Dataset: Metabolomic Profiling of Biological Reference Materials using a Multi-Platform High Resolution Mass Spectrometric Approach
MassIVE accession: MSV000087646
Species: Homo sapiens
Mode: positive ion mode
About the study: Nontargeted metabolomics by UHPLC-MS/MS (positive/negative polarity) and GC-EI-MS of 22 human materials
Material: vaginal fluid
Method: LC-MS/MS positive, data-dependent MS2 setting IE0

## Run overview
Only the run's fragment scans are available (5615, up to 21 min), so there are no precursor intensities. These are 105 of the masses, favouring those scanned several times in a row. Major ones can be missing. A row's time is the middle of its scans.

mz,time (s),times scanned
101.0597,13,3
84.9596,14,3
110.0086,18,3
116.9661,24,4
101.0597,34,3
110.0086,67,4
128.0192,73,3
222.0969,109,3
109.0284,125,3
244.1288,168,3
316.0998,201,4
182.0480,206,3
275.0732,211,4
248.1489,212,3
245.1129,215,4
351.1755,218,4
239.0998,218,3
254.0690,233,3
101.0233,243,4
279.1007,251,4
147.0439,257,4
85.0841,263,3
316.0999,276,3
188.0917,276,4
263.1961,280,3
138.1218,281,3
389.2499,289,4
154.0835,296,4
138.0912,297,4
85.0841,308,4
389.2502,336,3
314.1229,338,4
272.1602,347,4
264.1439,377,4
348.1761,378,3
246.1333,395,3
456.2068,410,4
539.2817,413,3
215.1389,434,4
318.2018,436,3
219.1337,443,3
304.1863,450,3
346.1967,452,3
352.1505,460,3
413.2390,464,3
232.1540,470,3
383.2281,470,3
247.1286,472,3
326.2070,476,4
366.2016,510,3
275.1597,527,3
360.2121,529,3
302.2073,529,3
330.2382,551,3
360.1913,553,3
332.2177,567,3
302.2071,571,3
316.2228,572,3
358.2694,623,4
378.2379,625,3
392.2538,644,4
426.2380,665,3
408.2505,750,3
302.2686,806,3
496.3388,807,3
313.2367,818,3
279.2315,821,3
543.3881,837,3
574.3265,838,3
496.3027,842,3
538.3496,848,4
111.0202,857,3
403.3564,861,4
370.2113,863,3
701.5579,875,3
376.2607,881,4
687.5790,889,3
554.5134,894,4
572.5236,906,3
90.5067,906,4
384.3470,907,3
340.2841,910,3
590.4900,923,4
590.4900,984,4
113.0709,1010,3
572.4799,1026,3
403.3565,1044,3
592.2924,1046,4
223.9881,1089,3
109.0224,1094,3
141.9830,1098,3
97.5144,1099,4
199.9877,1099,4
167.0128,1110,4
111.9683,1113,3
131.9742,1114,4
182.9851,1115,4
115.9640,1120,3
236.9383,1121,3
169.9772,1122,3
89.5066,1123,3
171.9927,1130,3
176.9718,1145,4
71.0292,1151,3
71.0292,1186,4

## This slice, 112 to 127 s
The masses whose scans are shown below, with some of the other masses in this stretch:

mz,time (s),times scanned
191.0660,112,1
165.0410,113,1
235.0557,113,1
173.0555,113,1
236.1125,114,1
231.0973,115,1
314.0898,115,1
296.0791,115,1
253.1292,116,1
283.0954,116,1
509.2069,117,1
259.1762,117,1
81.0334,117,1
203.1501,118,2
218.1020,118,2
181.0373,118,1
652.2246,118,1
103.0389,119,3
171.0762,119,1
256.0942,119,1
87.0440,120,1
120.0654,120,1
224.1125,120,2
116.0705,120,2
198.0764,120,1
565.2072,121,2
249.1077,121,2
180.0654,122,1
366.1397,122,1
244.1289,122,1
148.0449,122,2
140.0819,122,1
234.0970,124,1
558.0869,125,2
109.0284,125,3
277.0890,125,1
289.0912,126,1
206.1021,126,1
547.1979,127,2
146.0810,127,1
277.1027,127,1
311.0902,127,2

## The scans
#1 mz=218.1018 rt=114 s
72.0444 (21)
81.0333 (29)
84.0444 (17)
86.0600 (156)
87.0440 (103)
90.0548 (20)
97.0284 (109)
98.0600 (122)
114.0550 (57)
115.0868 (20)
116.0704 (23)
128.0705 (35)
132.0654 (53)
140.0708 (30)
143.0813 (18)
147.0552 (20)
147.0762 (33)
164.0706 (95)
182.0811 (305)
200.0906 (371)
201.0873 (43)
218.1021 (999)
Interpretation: Ion formula C9H16NO5+; adduct and structure open.
Peak formulas, by exact mass: 218.1021 C9H16NO5+ (precursor); 182.0811 C9H12NO3+ loss of 2 H2O; 164.0706 C9H10NO2+ loss of 3 H2O; 140.0708 C7H10NO2+ loss of C2H6O3; 132.0654 C5H10NO3+ loss of C4H6O2; 128.0705 C6H10NO2+ loss of C3H6O3; 116.0704 C5H10NO2+ loss of C4H6O3; 114.0550 C5H8NO2+ loss of C4H8O3; 98.0600 C5H8NO+ loss of C4H8O4; 97.0284 C5H5O2+ loss of C4H11NO3; 90.0548 C3H8NO2+ loss of C6H8O3; 87.0440 C4H7O2+ loss of C5H9NO3; 86.0600 C4H8NO+ loss of C5H8O4; 84.0444 C4H6NO+ loss of C5H10O4; 81.0333 C5H5O+ loss of C4H11NO4; 72.0444 C3H6NO+ loss of C6H10O4

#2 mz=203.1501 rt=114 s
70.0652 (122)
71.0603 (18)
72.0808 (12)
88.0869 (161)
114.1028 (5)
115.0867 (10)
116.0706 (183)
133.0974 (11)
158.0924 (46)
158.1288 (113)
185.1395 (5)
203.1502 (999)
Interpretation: Tentatively Symmetric dimethylarginine, CN=C(NC)NCCCC(N)C(=O)O (C8H18N4O2, [M+H]+). Class: Carboxylic acids and derivatives.
Peak formulas, by exact mass: 203.1502 C8H19N4O2+ (precursor); 158.1288 C7H16N3O+ loss of CH3NO; 158.0924 C6H12N3O2+ loss of C2H7N; 133.0974 C5H13N2O2+ loss of C3H6N2; 116.0706 C5H10NO2+ loss of C3H9N3; 115.0867 C5H11N2O+ loss of C3H8N2O; 88.0869 C3H10N3+ loss of C5H9NO2; 72.0808 C4H10N+ loss of C4H9N3O2; 71.0603 C3H7N2+ loss of C5H12N2O2; 70.0652 C4H8N+ loss of C4H11N3O2
Possible structures for C8H18N4O2 [M+H]+ (probability): Symmetric dimethylarginine, CN=C(NC)NCCCC(N)C(=O)O: 0.53; N,N-dimethylarginine, [H]N=C(NCCCC(N)C(=O)O)N(C)C: 0.12; not listed: 0.35

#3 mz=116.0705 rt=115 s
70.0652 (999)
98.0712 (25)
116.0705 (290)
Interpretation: Ion formula C5H10NO2+; adduct and structure open. Class: Carboxylic acids and derivatives. Possibly formed in the source.
Peak formulas, by exact mass: 116.0705 C5H10NO2+ (precursor); 70.0652 C4H8N+ loss of CH2O2

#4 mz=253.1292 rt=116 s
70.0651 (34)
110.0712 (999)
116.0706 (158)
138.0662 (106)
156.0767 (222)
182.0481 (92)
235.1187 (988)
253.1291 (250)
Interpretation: Tentatively Histidylproline, NC(Cc1c[nH]cn1)C(=O)N1CCCC1C(=O)O or a related isomer (C11H16N4O3, [M+H]+). Class: Carboxylic acids and derivatives.
Peak formulas, by exact mass: 253.1291 C11H17N4O3+ (precursor); 235.1187 C11H15N4O2+ loss of H2O; 156.0767 C6H10N3O2+ loss of C5H7NO; 138.0662 C6H8N3O+ loss of C5H9NO2; 116.0706 C5H10NO2+ loss of C6H7N3O; 110.0712 C5H8N3+ loss of C6H9NO3

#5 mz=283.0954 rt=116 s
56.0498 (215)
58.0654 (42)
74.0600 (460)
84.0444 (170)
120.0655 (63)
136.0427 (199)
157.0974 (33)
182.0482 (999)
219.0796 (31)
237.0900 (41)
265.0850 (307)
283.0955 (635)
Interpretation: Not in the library, but it fragments like Thr-Met (CSCCC(NC(=O)C(N)C(C)O)C(=O)O) offset by +31.9898 = +O2. That gives C9H18N2O6S ([M+H]+). Treat the relationship as a lead only.
Peak formulas, by exact mass: 283.0955 C9H19N2O6S+ (precursor); 265.0850 C9H17N2O5S+ loss of H2O; 237.0900 C8H17N2O4S+ loss of CH2O2; 219.0796 C8H15N2O3S+ loss of CH2O2 + H2O; 182.0482 C5H12NO4S+ loss of C4H7NO2; 157.0974 C7H13N2O2+ loss of C2H6O4S; 136.0427 C4H10NO2S+ loss of C5H9NO4; 84.0444 C4H6NO+ loss of C5H13NO5S; 74.0600 C3H8NO+; 58.0654 C3H8N+; 56.0498 C3H6N+

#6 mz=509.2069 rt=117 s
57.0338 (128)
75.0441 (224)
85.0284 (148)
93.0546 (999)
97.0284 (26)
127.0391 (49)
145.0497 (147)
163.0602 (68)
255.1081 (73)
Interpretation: Ion formula probably C18H37O16+. This ion alone may not settle the call.
Peak formulas, by exact mass: 255.1081 C9H19O8+; 163.0602 C6H11O5+; 145.0497 C6H9O4+; 127.0391 C6H7O3+; 93.0546 C3H9O3+; 85.0284 C4H5O2+; 75.0441 C3H7O2+; 57.0338 C3H5O+

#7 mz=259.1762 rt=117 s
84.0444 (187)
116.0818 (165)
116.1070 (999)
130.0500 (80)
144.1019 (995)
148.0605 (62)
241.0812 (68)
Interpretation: Ion formula probably C11H23N4O3+.
Peak formulas, by exact mass: 144.1019 C7H14NO2+ loss of C4H9N3O; 130.0500 C5H8NO3+ loss of C6H15N3; 116.1070 C6H14NO+ loss of C5H9N3O2; 116.0818 C4H10N3O+ loss of C7H13NO2; 84.0444 C4H6NO+ loss of C7H17N3O2

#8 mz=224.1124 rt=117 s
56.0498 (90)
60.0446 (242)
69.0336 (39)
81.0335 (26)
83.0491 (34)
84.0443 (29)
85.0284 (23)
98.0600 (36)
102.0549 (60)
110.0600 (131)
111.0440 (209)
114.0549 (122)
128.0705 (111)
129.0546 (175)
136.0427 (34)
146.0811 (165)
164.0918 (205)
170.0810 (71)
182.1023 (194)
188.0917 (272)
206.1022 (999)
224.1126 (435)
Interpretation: Likely formula C8H17NO6 ([M+H]+, ion C8H18NO6+).
Peak formulas, by exact mass: 224.1126 C8H18NO6+ (precursor); 206.1022 C8H16NO5+ loss of H2O; 188.0917 C8H14NO4+ loss of 2 H2O; 182.1023 C6H16NO5+ loss of C2H2O; 170.0810 C8H12NO3+ loss of 3 H2O; 164.0918 C6H14NO4+ loss of C2H4O2; 146.0811 C6H12NO3+ loss of C2H6O3; 129.0546 C6H9O3+; 128.0705 C6H10NO2+; 114.0549 C5H8NO2+; 111.0440 C6H7O2+; 110.0600 C6H8NO+; 102.0549 C4H8NO2+ loss of C4H10O4; 60.0446 C2H6NO+ loss of C6H12O5; 56.0498 C3H6N+ loss of C5H12O6
Possible structures for C8H17NO6 [M+H]+ (probability): N-(1,3,4,5,6-pentahydroxyhexan-2-yl)acetamide, CC(=O)NC(CO)C(O)C(O)C(O)CO: 0.45; N-[(2S,3R,4R,5R)-2,3,4,5,6-pentahydroxyhexyl]acetamide, CC(=O)NCC(O)C(O)C(O)C(O)CO: 0.10; CC(=O)NC(CO)C(O)C(CO)OCO: 0.04; not listed: 0.41

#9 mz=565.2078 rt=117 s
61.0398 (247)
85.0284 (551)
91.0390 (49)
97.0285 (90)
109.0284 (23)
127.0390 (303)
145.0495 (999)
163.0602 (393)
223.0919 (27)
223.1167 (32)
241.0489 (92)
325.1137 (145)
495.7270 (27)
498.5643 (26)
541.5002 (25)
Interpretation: Low-mass fragments fit 163.0602 C6H11O5+, 145.0495 C6H9O4+, 127.0390 C6H7O3+, 97.0285 C5H5O2+, 85.0284 C4H5O2+. Often a marker: 163.0602 (hexose oxonium); isomers are possible. Ranked ion formulas (unconfirmed): C32H29N4O6+, score 0.08.

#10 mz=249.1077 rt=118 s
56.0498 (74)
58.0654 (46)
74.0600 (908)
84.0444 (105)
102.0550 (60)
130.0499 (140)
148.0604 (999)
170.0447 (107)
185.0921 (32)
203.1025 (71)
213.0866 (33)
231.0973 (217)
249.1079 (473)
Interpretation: Tentatively Thr-Glu, CC(O)C(N)C(=O)NC(CCC(=O)O)C(=O)O or a related isomer (C9H16N2O6, [M+H]+). Class: Carboxylic acids and derivatives.
Peak formulas, by exact mass: 249.1079 C9H17N2O6+ (precursor); 231.0973 C9H15N2O5+ loss of H2O; 203.1025 C8H15N2O4+ loss of CH2O2; 170.0447 C7H8NO4+; 148.0604 C5H10NO4+ loss of C4H7NO2; 130.0499 C5H8NO3+ loss of C4H9NO3; 102.0550 C4H8NO2+ loss of C5H9NO4; 84.0444 C4H6NO+ loss of C5H11NO5; 74.0600 C3H8NO+ loss of C6H9NO5; 58.0654 C3H8N+ loss of C6H9NO6; 56.0498 C3H6N+ loss of C6H11NO6

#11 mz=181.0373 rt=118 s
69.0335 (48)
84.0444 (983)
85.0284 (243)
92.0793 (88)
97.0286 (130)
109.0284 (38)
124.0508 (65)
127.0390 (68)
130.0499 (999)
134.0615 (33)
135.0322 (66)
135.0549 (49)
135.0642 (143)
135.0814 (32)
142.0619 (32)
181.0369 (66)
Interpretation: Likely formula C5H9ClN2O3 ([M+H]+, ion C5H10ClN2O3+). Class: Carboxylic acids and derivatives.
Peak formulas, by exact mass: 181.0369 C5H10ClN2O3+ (precursor); 135.0322 C4H8ClN2O+ loss of CH2O2; 130.0499 C5H8NO3+ loss of H2ClN; 97.0286 C5H5O2+; 85.0284 C4H5O2+ loss of CH5ClN2O; 84.0444 C4H6NO+ loss of CH4ClNO2; 69.0335 C4H5O+ loss of CH5ClN2O2
Possible structures for C5H9ClN2O3 [M+H]+ (probability): 2-amino-5-(chloroamino)-5-oxopentanoic acid, NC(CCC(=O)NCl)C(=O)O: 0.48; 5-amino-2-(chloroamino)-5-oxopentanoic acid, NC(=O)CCC(NCl)C(=O)O: 0.07; not listed: 0.45

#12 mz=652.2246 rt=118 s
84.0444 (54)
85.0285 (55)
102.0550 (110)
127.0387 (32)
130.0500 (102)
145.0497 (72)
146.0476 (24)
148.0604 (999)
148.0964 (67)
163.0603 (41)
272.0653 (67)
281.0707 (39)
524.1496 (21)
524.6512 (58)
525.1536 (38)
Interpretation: Low-mass fragments fit 148.0964 C6H14NO3+, 148.0604 C5H10NO4+, 145.0497 C6H9O4+, 130.0500 C5H8NO3+, 102.0550 C4H8NO2+, 85.0285 C4H5O2+, 84.0444 C4H6NO+.

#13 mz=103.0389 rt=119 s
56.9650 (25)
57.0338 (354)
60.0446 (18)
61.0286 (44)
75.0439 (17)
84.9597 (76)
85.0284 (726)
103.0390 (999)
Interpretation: Ion formula probably C4H7O3+.
Peak formulas, by exact mass: 103.0390 C4H7O3+ (precursor); 85.0284 C4H5O2+ loss of H2O; 61.0286 C2H5O2+ loss of C2H2O; 57.0338 C3H5O+ loss of CH2O2

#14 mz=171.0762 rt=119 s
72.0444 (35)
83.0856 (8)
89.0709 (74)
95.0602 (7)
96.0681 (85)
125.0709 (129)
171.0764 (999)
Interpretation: Tentatively 1-methyl-5-imidazolelactic acid, Cn1cncc1CC(O)C(=O)O or a related isomer (C7H10N2O3, [M+H]+).
Peak formulas, by exact mass: 171.0764 C7H11N2O3+ (precursor); 125.0709 C6H9N2O+ loss of CH2O2; 95.0602 C5H7N2+ loss of C2H4O3; 89.0709 C3H9N2O+ loss of C4H2O2; 83.0856 C6H11+ loss of CN2O3; 72.0444 C3H6NO+ loss of C4H5NO2
Possible structures for C7H10N2O3 [M+H]+ (probability): 1-methyl-5-imidazolelactic acid, Cn1cncc1CC(O)C(=O)O: 0.45; 2-hydroxy-3-(1-methylimidazol-4-yl)propanoic acid, Cn1cnc(CC(O)C(=O)O)c1: 0.07; not listed: 0.48

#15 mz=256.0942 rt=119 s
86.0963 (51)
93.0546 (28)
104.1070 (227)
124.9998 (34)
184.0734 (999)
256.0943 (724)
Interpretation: Ion formula probably C8H19NO6P+.
Peak formulas, by exact mass: 256.0943 C8H19NO6P+ (precursor); 184.0734 C5H15NO4P+ loss of C3H4O2; 104.1070 C5H14NO+ loss of C3H5O5P; 86.0963 C5H12N+ loss of C3H7O6P
Possible structures (probability): C[N+](C)(C)CCOP(=O)([O-])OCC(=O)CO as [M+H]+ (in silico): 0.11; C[N+](C)(C)CCOP(=O)(O)OCCOC=O as [M+H]+: 0.03; not listed: 0.86

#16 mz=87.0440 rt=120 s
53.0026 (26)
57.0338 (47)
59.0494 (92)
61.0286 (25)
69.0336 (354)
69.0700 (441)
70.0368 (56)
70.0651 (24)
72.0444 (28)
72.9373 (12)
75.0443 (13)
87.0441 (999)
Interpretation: Likely formula C4H6O2 ([M+H]+, ion C4H7O2+).

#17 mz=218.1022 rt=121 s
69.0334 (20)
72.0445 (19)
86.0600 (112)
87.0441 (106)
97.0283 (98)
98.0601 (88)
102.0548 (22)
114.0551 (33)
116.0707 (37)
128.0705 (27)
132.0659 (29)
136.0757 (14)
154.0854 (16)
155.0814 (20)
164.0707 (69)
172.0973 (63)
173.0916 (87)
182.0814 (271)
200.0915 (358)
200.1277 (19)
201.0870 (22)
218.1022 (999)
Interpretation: Ion formula C9H16NO5+; adduct and structure open.
Peak formulas, by exact mass: 218.1022 C9H16NO5+ (precursor); 200.0915 C9H14NO4+ loss of H2O; 182.0814 C9H12NO3+ loss of 2 H2O; 172.0973 C8H14NO3+ loss of CH2O2; 164.0707 C9H10NO2+ loss of 3 H2O; 154.0854 C8H12NO2+ loss of CH2O2 + H2O; 136.0757 C8H10NO+; 132.0659 C5H10NO3+ loss of C4H6O2; 128.0705 C6H10NO2+ loss of C3H6O3; 116.0707 C5H10NO2+ loss of C4H6O3; 114.0551 C5H8NO2+ loss of C4H8O3; 102.0548 C4H8NO2+ loss of C5H8O3; 98.0601 C5H8NO+ loss of C4H8O4; 97.0283 C5H5O2+ loss of C4H11NO3; 87.0441 C4H7O2+ loss of C5H9NO3; 86.0600 C4H8NO+ loss of C5H8O4; 72.0445 C3H6NO+ loss of C6H10O4; 69.0334 C4H5O+ loss of C5H11NO4

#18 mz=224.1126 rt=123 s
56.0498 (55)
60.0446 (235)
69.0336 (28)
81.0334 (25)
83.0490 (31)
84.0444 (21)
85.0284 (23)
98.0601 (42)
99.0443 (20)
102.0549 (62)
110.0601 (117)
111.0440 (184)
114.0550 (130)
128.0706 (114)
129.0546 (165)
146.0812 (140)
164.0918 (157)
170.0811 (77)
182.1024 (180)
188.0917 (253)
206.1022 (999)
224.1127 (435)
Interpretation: Likely formula C8H17NO6 ([M+H]+, ion C8H18NO6+).
Peak formulas, by exact mass: 224.1127 C8H18NO6+ (precursor); 206.1022 C8H16NO5+ loss of H2O; 188.0917 C8H14NO4+ loss of 2 H2O; 182.1024 C6H16NO5+ loss of C2H2O; 170.0811 C8H12NO3+ loss of 3 H2O; 164.0918 C6H14NO4+ loss of C2H4O2; 146.0812 C6H12NO3+ loss of C2H6O3; 129.0546 C6H9O3+; 128.0706 C6H10NO2+; 114.0550 C5H8NO2+; 111.0440 C6H7O2+; 110.0601 C6H8NO+; 102.0549 C4H8NO2+ loss of C4H10O4; 98.0601 C5H8NO+; 60.0446 C2H6NO+ loss of C6H12O5; 56.0498 C3H6N+ loss of C5H12O6
Possible structures for C8H17NO6 [M+H]+ (probability): N-(1,3,4,5,6-pentahydroxyhexan-2-yl)acetamide, CC(=O)NC(CO)C(O)C(O)C(O)CO: 0.45; N-[(2S,3R,4R,5R)-2,3,4,5,6-pentahydroxyhexyl]acetamide, CC(=O)NCC(O)C(O)C(O)C(O)CO: 0.10; CC(=O)NC(CO)C(O)C(CO)OCO: 0.04; not listed: 0.41

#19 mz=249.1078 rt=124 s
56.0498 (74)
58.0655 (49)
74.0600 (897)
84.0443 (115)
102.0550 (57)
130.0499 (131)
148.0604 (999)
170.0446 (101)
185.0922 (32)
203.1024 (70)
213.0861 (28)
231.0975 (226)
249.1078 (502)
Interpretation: Tentatively Thr-Glu, CC(O)C(N)C(=O)NC(CCC(=O)O)C(=O)O or a related isomer (C9H16N2O6, [M+H]+).
Peak formulas, by exact mass: 249.1078 C9H17N2O6+ (precursor); 231.0975 C9H15N2O5+ loss of H2O; 203.1024 C8H15N2O4+ loss of CH2O2; 170.0446 C7H8NO4+; 148.0604 C5H10NO4+ loss of C4H7NO2; 130.0499 C5H8NO3+ loss of C4H9NO3; 102.0550 C4H8NO2+ loss of C5H9NO4; 84.0443 C4H6NO+ loss of C5H11NO5; 74.0600 C3H8NO+ loss of C6H9NO5; 58.0655 C3H8N+ loss of C6H9NO6; 56.0498 C3H6N+ loss of C6H11NO6

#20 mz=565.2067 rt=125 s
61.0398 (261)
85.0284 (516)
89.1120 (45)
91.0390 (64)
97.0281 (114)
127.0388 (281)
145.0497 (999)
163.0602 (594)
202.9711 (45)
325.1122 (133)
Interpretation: Low-mass fragments fit 163.0602 C6H11O5+, 145.0497 C6H9O4+, 127.0388 C6H7O3+, 97.0281 C5H5O2+, 91.0390 C3H7O3+, 85.0284 C4H5O2+. Often a marker: 163.0602 (hexose oxonium); isomers are possible.

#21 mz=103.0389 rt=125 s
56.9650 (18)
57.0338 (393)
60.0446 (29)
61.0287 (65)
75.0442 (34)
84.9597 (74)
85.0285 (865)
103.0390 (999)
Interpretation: Ion formula probably C4H7O3+.
Peak formulas, by exact mass: 103.0390 C4H7O3+ (precursor); 85.0285 C4H5O2+ loss of H2O; 61.0287 C2H5O2+ loss of C2H2O; 57.0338 C3H5O+ loss of CH2O2

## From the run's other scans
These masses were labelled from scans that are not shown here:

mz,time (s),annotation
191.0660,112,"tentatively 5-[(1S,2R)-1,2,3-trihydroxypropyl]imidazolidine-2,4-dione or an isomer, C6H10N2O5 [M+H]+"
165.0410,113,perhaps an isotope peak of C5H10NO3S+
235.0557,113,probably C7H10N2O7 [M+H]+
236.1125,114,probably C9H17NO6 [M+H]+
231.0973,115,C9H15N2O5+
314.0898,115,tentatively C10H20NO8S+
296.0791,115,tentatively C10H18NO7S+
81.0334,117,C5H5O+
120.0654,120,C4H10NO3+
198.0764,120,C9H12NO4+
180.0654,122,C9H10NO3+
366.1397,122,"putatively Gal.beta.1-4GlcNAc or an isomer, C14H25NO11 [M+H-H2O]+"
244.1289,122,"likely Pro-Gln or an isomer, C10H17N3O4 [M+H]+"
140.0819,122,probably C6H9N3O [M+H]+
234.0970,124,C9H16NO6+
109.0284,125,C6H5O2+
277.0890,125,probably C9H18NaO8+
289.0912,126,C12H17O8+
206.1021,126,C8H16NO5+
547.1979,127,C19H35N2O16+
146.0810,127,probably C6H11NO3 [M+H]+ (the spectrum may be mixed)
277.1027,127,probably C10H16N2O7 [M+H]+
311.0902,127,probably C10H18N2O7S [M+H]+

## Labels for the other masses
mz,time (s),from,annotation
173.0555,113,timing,probably [M+H-H2O]+ of the molecule that gives 191.0660 (C6H10N2O5)
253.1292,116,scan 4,"tentatively Histidylproline or an isomer, C11H16N4O3 [M+H]+"
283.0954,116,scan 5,probably C9H18N2O6S [M+H]+
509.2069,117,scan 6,tentatively C18H37O16+
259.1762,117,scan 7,tentatively C11H23N4O3+
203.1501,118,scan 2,"tentatively Symmetric dimethylarginine, C8H18N4O2 [M+H]+"
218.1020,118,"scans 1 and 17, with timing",probably [M+H-H2O]+ of the molecule that gives 236.1125 (C9H17NO6)
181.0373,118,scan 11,probably C5H9ClN2O3 [M+H]+
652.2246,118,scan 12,unknown
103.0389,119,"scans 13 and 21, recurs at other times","tentatively C4H7O3+ (perhaps background, or a peak's tail)"
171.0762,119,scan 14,"tentatively 1-methyl-5-imidazolelactic acid or an isomer, C7H10N2O3 [M+H]+"
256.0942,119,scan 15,tentatively C8H19NO6P+
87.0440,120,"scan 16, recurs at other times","probably C4H6O2 [M+H]+ (perhaps background, or a peak's tail)"
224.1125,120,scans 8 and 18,probably C8H17NO6 [M+H]+
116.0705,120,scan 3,C5H10NO2+
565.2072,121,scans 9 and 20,unknown
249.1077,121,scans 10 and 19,"tentatively Thr-Glu or an isomer, C9H16N2O6 [M+H]+"
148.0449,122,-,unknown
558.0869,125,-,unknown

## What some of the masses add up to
- At 112 s, 2 masses probably come from one molecule, tentatively 5-[(1S,2R)-1,2,3-trihydroxypropyl]imidazolidine-2,4-dione or an isomer (C6H10N2O5): 191.0660 [M+H]+ and 173.0555 [M+H-H2O]+.
- At 114 s, 2 masses probably come from one molecule, C9H17NO6: 236.1125 [M+H]+ and 218.1020 [M+H-H2O]+.